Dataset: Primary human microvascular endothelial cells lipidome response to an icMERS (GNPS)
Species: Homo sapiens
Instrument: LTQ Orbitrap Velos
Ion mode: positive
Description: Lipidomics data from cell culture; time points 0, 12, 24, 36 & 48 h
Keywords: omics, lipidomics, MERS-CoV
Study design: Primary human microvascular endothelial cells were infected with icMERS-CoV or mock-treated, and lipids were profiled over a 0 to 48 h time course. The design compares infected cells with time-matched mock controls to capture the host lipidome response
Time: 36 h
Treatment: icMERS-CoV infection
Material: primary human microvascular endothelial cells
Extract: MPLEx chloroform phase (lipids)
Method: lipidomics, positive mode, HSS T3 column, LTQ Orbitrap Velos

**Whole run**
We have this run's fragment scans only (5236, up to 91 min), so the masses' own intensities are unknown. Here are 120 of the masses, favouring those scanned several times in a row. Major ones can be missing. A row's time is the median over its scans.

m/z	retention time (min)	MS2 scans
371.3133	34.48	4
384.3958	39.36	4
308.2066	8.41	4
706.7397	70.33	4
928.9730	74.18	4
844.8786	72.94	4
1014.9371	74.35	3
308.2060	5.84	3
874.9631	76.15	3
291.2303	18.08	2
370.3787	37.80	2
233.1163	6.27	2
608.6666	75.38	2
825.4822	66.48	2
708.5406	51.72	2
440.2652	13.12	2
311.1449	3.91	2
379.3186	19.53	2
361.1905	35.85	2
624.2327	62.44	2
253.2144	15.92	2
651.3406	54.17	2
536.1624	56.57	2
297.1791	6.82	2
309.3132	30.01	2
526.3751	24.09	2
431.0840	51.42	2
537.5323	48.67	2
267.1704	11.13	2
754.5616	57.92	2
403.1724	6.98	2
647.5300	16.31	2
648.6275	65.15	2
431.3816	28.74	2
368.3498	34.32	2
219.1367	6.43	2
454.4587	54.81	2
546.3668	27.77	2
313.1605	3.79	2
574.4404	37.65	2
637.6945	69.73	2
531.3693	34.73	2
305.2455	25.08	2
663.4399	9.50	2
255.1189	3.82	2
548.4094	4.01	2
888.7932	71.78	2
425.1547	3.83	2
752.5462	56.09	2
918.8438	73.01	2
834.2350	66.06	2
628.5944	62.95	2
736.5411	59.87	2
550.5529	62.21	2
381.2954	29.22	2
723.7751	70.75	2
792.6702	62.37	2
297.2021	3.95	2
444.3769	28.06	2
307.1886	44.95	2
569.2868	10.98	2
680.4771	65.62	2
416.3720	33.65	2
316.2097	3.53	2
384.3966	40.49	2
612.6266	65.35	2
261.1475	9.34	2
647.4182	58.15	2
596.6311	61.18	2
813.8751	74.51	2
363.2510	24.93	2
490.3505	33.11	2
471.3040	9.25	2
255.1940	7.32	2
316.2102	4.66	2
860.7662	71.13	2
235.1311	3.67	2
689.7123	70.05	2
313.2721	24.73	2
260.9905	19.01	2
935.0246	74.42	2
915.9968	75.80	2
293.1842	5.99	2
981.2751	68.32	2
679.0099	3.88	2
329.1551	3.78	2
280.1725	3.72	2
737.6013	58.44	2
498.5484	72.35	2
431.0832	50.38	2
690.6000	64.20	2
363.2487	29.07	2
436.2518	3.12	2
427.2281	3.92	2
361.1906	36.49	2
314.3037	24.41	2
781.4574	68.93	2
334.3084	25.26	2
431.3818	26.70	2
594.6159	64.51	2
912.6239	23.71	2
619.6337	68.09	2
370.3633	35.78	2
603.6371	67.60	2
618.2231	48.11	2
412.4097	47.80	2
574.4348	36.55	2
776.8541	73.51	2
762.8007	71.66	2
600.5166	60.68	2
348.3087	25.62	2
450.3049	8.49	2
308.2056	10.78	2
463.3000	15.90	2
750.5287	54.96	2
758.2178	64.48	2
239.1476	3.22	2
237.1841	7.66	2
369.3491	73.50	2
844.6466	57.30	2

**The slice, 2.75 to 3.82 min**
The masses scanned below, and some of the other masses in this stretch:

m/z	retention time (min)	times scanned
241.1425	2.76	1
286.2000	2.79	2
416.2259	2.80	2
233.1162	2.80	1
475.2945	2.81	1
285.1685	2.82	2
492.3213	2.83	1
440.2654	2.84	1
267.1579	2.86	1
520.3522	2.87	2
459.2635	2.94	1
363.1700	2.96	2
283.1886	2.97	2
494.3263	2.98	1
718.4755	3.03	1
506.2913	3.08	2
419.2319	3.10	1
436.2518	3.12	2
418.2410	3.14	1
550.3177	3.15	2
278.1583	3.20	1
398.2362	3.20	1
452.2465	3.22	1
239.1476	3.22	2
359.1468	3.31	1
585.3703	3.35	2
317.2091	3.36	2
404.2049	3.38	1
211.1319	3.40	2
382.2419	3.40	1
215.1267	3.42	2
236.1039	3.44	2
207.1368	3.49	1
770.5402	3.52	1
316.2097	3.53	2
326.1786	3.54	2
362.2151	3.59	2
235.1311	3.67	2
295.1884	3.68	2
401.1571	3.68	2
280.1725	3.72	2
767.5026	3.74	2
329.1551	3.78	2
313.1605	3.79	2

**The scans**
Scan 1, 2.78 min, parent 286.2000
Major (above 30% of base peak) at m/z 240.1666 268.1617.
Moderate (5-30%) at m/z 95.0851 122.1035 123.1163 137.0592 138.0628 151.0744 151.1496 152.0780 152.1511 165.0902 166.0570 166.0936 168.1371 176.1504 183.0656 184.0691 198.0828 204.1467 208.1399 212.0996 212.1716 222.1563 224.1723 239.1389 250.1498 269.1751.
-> Best ion formula, uncertain: C15H28NO4+. A better scan would help confirm this. Some main peaks are unassigned, so the spectrum may be mixed.

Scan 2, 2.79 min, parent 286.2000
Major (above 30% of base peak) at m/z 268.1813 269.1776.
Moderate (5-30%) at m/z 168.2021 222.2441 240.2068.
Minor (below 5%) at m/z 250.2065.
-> Composition C15H28NO4+; not identified further. A better scan would help confirm this.

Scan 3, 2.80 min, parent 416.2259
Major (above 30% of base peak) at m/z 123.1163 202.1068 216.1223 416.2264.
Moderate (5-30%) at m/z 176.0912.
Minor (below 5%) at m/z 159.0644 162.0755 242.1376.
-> Best ion formula, uncertain: C20H34NO8+. (p = 0.51).
Annotated peaks: 416.2264 C20H34NO8+ (precursor); 242.1376 C12H20NO4+; 216.1223 C10H18NO4+; 202.1068 C9H16NO4+; 176.0912 C7H14NO4+; 162.0755 C6H12NO4+; 159.0644 C7H11O4+; 123.1163 C9H15+

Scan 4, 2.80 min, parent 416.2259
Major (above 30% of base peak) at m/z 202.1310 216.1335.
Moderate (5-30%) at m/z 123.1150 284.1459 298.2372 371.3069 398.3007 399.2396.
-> Composition C20H34NO8+; not identified further. A better scan would help confirm this. (p = 0.92).
Annotated peaks: 298.2372 C17H32NO3+

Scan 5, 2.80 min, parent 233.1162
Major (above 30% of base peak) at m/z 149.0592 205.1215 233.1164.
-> [M+H-H2O]+ of C14H18O4; a weak lead is 5-(4-ethoxyphenyl)-3-methyl-5-oxopentanoic acid, CCOc1ccc(C(=O)CC(C)CC(=O)O)cc1 or something close to it. (p = 0.52). Likely class: Organooxygen compounds.
Annotated peaks: 233.1164 C14H17O3+ (precursor); 205.1215 C13H17O2+; 149.0592 C9H9O2+
Chance of each structure for C14H18O4 [M+H-H2O]+: 5-(4-ethoxyphenyl)-3-methyl-5-oxopentanoic acid, CCOc1ccc(C(=O)CC(C)CC(=O)O)cc1, p=30%; none of these, p=70%

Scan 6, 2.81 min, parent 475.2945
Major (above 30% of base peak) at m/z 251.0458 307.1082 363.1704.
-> Tentatively bis(2,4-ditert-butylphenyl) hydrogen phosphate, CC(C)(C)c1ccc(OP(=O)(O)Oc2ccc(C(C)(C)C)cc2C(C)(C)C)c(C(C)(C)C)c1 (C28H43O4P, [M+H]+). (p = 0.59). Likely class: Organic phosphoric acids and derivatives.
Annotated peaks: 363.1704 C20H28O4P+; 307.1082 C16H20O4P+; 251.0458 C12H12O4P+
Chance of each structure for C28H43O4P [M+H]+: bis(2,4-ditert-butylphenyl) hydrogen phosphate, CC(C)(C)c1ccc(OP(=O)(O)Oc2ccc(C(C)(C)C)cc2C(C)(C)C)c(C(C)(C)C)c1, p=59%; none of these, p=41%

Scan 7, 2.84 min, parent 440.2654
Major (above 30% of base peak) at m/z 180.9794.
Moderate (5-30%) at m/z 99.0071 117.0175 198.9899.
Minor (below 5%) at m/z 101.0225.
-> [M+NH4]+ of C20H38O7S; probably Docusate, CCCCC(CC)COC(=O)CC(C(=O)OCC(CC)CCCC)S(=O)(=O)O or a near isomer. (p = 0.83). Likely class: Fatty Acyls.
Annotated peaks: 198.9899 C4H7O7S+; 180.9794 C4H5O6S+; 117.0175 C4H5O4+; 101.0225 C4H5O3+; 99.0071 C4H3O3+
Chance of each structure for C20H38O7S [M+NH4]+: Docusate, CCCCC(CC)COC(=O)CC(C(=O)OCC(CC)CCCC)S(=O)(=O)O, p=40%; 1,4-dioctoxy-1,4-dioxobutane-2-sulfonic acid, CCCCCCCCOC(=O)CC(C(=O)OCCCCCCCC)S(=O)(=O)O, p=8%; CCCC(C)C(CC)OC(=O)CC(C(=O)OC(CC)C(C)CCC)S(=O)(=O)O, p=6%; 1,4-di(octan-2-yloxy)-1,4-dioxobutane-2-sulfonic acid, CCCCCCC(C)OC(=O)CC(C(=O)OC(C)CCCCCC)S(=O)(=O)O, p=5%; 1,4-di(octan-3-yloxy)-1,4-dioxobutane-2-sulfonic acid, CCCCCC(CC)OC(=O)CC(C(=O)OC(CC)CCCCC)S(=O)(=O)O, p=4%; none of these, p=37%

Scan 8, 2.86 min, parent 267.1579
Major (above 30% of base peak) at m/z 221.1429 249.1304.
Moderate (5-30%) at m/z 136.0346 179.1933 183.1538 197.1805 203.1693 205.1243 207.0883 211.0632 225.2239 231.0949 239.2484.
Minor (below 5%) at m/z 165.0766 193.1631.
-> Best ion formula, uncertain: C15H23O4+. A better scan would help confirm this. Some main peaks are unassigned, so the spectrum may be mixed.

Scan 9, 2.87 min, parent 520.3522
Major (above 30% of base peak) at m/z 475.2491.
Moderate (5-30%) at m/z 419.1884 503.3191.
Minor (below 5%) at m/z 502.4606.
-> Best ion formula, uncertain: C30H51NO4P+. A better scan would help confirm this. Some main peaks are unassigned, so the spectrum may be mixed.

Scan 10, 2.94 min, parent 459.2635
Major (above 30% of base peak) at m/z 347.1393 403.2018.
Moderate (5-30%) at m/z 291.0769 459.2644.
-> Best ion formula, uncertain: C27H40O4P+. (p = 0.54).
Annotated peaks: 459.2644 C27H40O4P+ (precursor); 403.2018 C23H32O4P+; 347.1393 C19H24O4P+; 291.0769 C15H16O4P+

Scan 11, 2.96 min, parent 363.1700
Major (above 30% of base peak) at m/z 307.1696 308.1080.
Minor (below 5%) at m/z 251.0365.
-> Best ion formula, uncertain: C20H28O4P+. A better scan would help confirm this. Some main peaks are unassigned, so the spectrum may be mixed.

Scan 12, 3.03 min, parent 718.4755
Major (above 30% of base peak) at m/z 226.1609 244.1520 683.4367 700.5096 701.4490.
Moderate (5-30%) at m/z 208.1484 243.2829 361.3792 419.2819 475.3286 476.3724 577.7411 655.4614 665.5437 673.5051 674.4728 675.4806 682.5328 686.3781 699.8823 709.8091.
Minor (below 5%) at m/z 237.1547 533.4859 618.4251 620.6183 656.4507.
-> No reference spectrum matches. No confident formula. Losses from the precursor: NH3 to 701.4490, H2O + NH3 to 683.4367.

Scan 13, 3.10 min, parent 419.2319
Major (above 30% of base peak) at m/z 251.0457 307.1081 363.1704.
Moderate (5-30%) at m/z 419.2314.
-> [M+H]+ of C24H35O4P; a weak lead is CC(C)(C)c1ccc(OP(=O)(O)Oc2ccccc2C(C)(C)C)c(C(C)(C)C)c1 or something close to it. (p = 0.50). Likely class: Organic phosphoric acids and derivatives.
Annotated peaks: 419.2314 C24H36O4P+ (precursor); 363.1704 C20H28O4P+; 307.1081 C16H20O4P+; 251.0457 C12H12O4P+
Chance of each structure for C24H35O4P [M+H]+: CC(C)(C)c1ccc(OP(=O)(O)Oc2ccccc2C(C)(C)C)c(C(C)(C)C)c1, p=20%; CC(C)(C)c1ccc(OP(=O)(O)Oc2ccc(C(C)(C)C)cc2C(C)(C)C)cc1 (in silico), p=5%; none of these, p=75%

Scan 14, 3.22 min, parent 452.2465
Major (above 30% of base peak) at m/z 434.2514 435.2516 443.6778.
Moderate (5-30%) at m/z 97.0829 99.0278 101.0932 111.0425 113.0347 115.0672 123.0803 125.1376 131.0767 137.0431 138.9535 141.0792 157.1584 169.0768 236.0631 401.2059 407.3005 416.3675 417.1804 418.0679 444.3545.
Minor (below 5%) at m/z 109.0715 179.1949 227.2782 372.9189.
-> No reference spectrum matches. No confident formula. Fragments with one fitting formula: 157.1584 C10H21O+, 123.0803 C8H11O+.

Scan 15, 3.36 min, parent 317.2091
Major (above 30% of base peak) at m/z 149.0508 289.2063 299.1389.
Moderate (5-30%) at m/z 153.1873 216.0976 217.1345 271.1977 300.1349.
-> Composition C20H29O3+; not identified further. A better scan would help confirm this. Some main peaks are unassigned, so the spectrum may be mixed.

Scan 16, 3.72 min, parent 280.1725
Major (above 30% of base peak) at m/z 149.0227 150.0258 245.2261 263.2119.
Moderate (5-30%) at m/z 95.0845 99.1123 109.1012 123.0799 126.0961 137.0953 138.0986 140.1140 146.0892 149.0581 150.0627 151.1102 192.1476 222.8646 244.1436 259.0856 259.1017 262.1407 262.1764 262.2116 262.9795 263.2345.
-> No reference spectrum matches. No confident formula. Fragments with one fitting formula: 109.1012 C8H13+, 95.0845 C7H11+.

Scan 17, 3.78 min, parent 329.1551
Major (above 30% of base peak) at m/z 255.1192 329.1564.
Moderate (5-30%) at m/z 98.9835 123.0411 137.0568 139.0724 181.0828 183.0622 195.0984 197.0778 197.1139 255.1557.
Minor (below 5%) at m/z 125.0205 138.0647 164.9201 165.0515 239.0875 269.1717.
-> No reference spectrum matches. Tentative formulas, best first: C14H26NaO7+ 0.12. Losses from the precursor: C2H2O3 to 255.1557, C5H8O4 to 197.1139. Fragments with one fitting formula: 138.0647 C6H8N3O+.

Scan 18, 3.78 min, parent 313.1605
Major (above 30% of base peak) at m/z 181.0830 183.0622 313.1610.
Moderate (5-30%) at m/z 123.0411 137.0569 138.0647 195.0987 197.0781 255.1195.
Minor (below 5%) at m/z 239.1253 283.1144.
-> Ion C14H26NaO6+, likely [M+Na]+ of C14H26O6; structure open. (p = 0.87).
Annotated peaks: 313.1610 C14H26NaO6+ (precursor); 283.1144 C12H20NaO6+; 255.1195 C11H20NaO5+; 239.1253 C11H20NaO4+; 197.0781 C8H14NaO4+; 195.0987 C9H16NaO3+; 183.0622 C7H12NaO4+; 181.0830 C8H14NaO3+; 137.0569 C6H10NaO2+; 123.0411 C5H8NaO2+

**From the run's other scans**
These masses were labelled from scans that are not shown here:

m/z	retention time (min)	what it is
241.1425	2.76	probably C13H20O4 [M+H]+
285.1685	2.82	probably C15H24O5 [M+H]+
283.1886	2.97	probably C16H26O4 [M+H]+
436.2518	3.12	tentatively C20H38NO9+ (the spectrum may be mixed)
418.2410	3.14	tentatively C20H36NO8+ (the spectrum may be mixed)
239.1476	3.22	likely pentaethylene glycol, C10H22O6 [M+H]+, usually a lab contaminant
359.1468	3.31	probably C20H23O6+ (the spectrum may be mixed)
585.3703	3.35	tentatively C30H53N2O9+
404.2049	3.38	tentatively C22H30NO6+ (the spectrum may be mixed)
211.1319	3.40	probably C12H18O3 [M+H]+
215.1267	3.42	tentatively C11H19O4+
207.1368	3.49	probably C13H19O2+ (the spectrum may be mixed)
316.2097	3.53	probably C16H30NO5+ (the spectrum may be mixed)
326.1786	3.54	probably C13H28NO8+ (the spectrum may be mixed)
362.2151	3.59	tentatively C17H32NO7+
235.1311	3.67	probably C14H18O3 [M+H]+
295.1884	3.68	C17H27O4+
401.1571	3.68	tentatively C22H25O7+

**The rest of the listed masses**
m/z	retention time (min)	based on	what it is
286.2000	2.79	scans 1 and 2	tentatively C15H28NO4+ (the spectrum may be mixed)
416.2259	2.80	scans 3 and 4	tentatively C20H34NO8+
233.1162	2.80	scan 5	tentatively 5-(4-ethoxyphenyl)-3-methyl-5-oxopentanoic acid or an isomer, C14H18O4 [M+H-H2O]+
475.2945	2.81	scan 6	tentatively bis(2,4-ditert-butylphenyl) hydrogen phosphate, C28H43O4P [M+H]+, usually a lab contaminant
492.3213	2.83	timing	probably [M+NH4]+ of the molecule that gives 475.2945 (C28H43O4P), usually a lab contaminant
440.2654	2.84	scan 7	likely Docusate or an isomer, C20H38O7S [M+NH4]+, usually a lab contaminant
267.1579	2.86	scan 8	tentatively C15H23O4+ (the spectrum may be mixed)
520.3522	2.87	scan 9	tentatively C30H51NO4P+ (the spectrum may be mixed)
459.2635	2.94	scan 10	tentatively C27H40O4P+
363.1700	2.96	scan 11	tentatively C20H28O4P+ (the spectrum may be mixed)
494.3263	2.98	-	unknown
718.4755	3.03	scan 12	unknown
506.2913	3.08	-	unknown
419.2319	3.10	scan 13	tentatively CC(C)(C)c1ccc(OP(=O)(O)Oc2ccccc2C(C)(C)C)c(C(C)(C)C)c1 or an isomer, C24H35O4P [M+H]+, usually a lab contaminant
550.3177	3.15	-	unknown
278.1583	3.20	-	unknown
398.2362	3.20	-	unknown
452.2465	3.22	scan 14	unknown
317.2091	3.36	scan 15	probably C20H29O3+ (the spectrum may be mixed)
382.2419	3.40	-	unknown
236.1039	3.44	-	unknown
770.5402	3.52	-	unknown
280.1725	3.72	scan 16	unknown
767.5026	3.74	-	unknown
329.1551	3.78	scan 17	unknown
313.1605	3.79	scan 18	probably C14H26O6 [M+Na]+

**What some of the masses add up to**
- At 2.81 min, 2 masses probably come from one molecule, tentatively bis(2,4-ditert-butylphenyl) hydrogen phosphate (C28H43O4P), usually a lab contaminant: 475.2945 [M+H]+ and 492.3213 [M+NH4]+.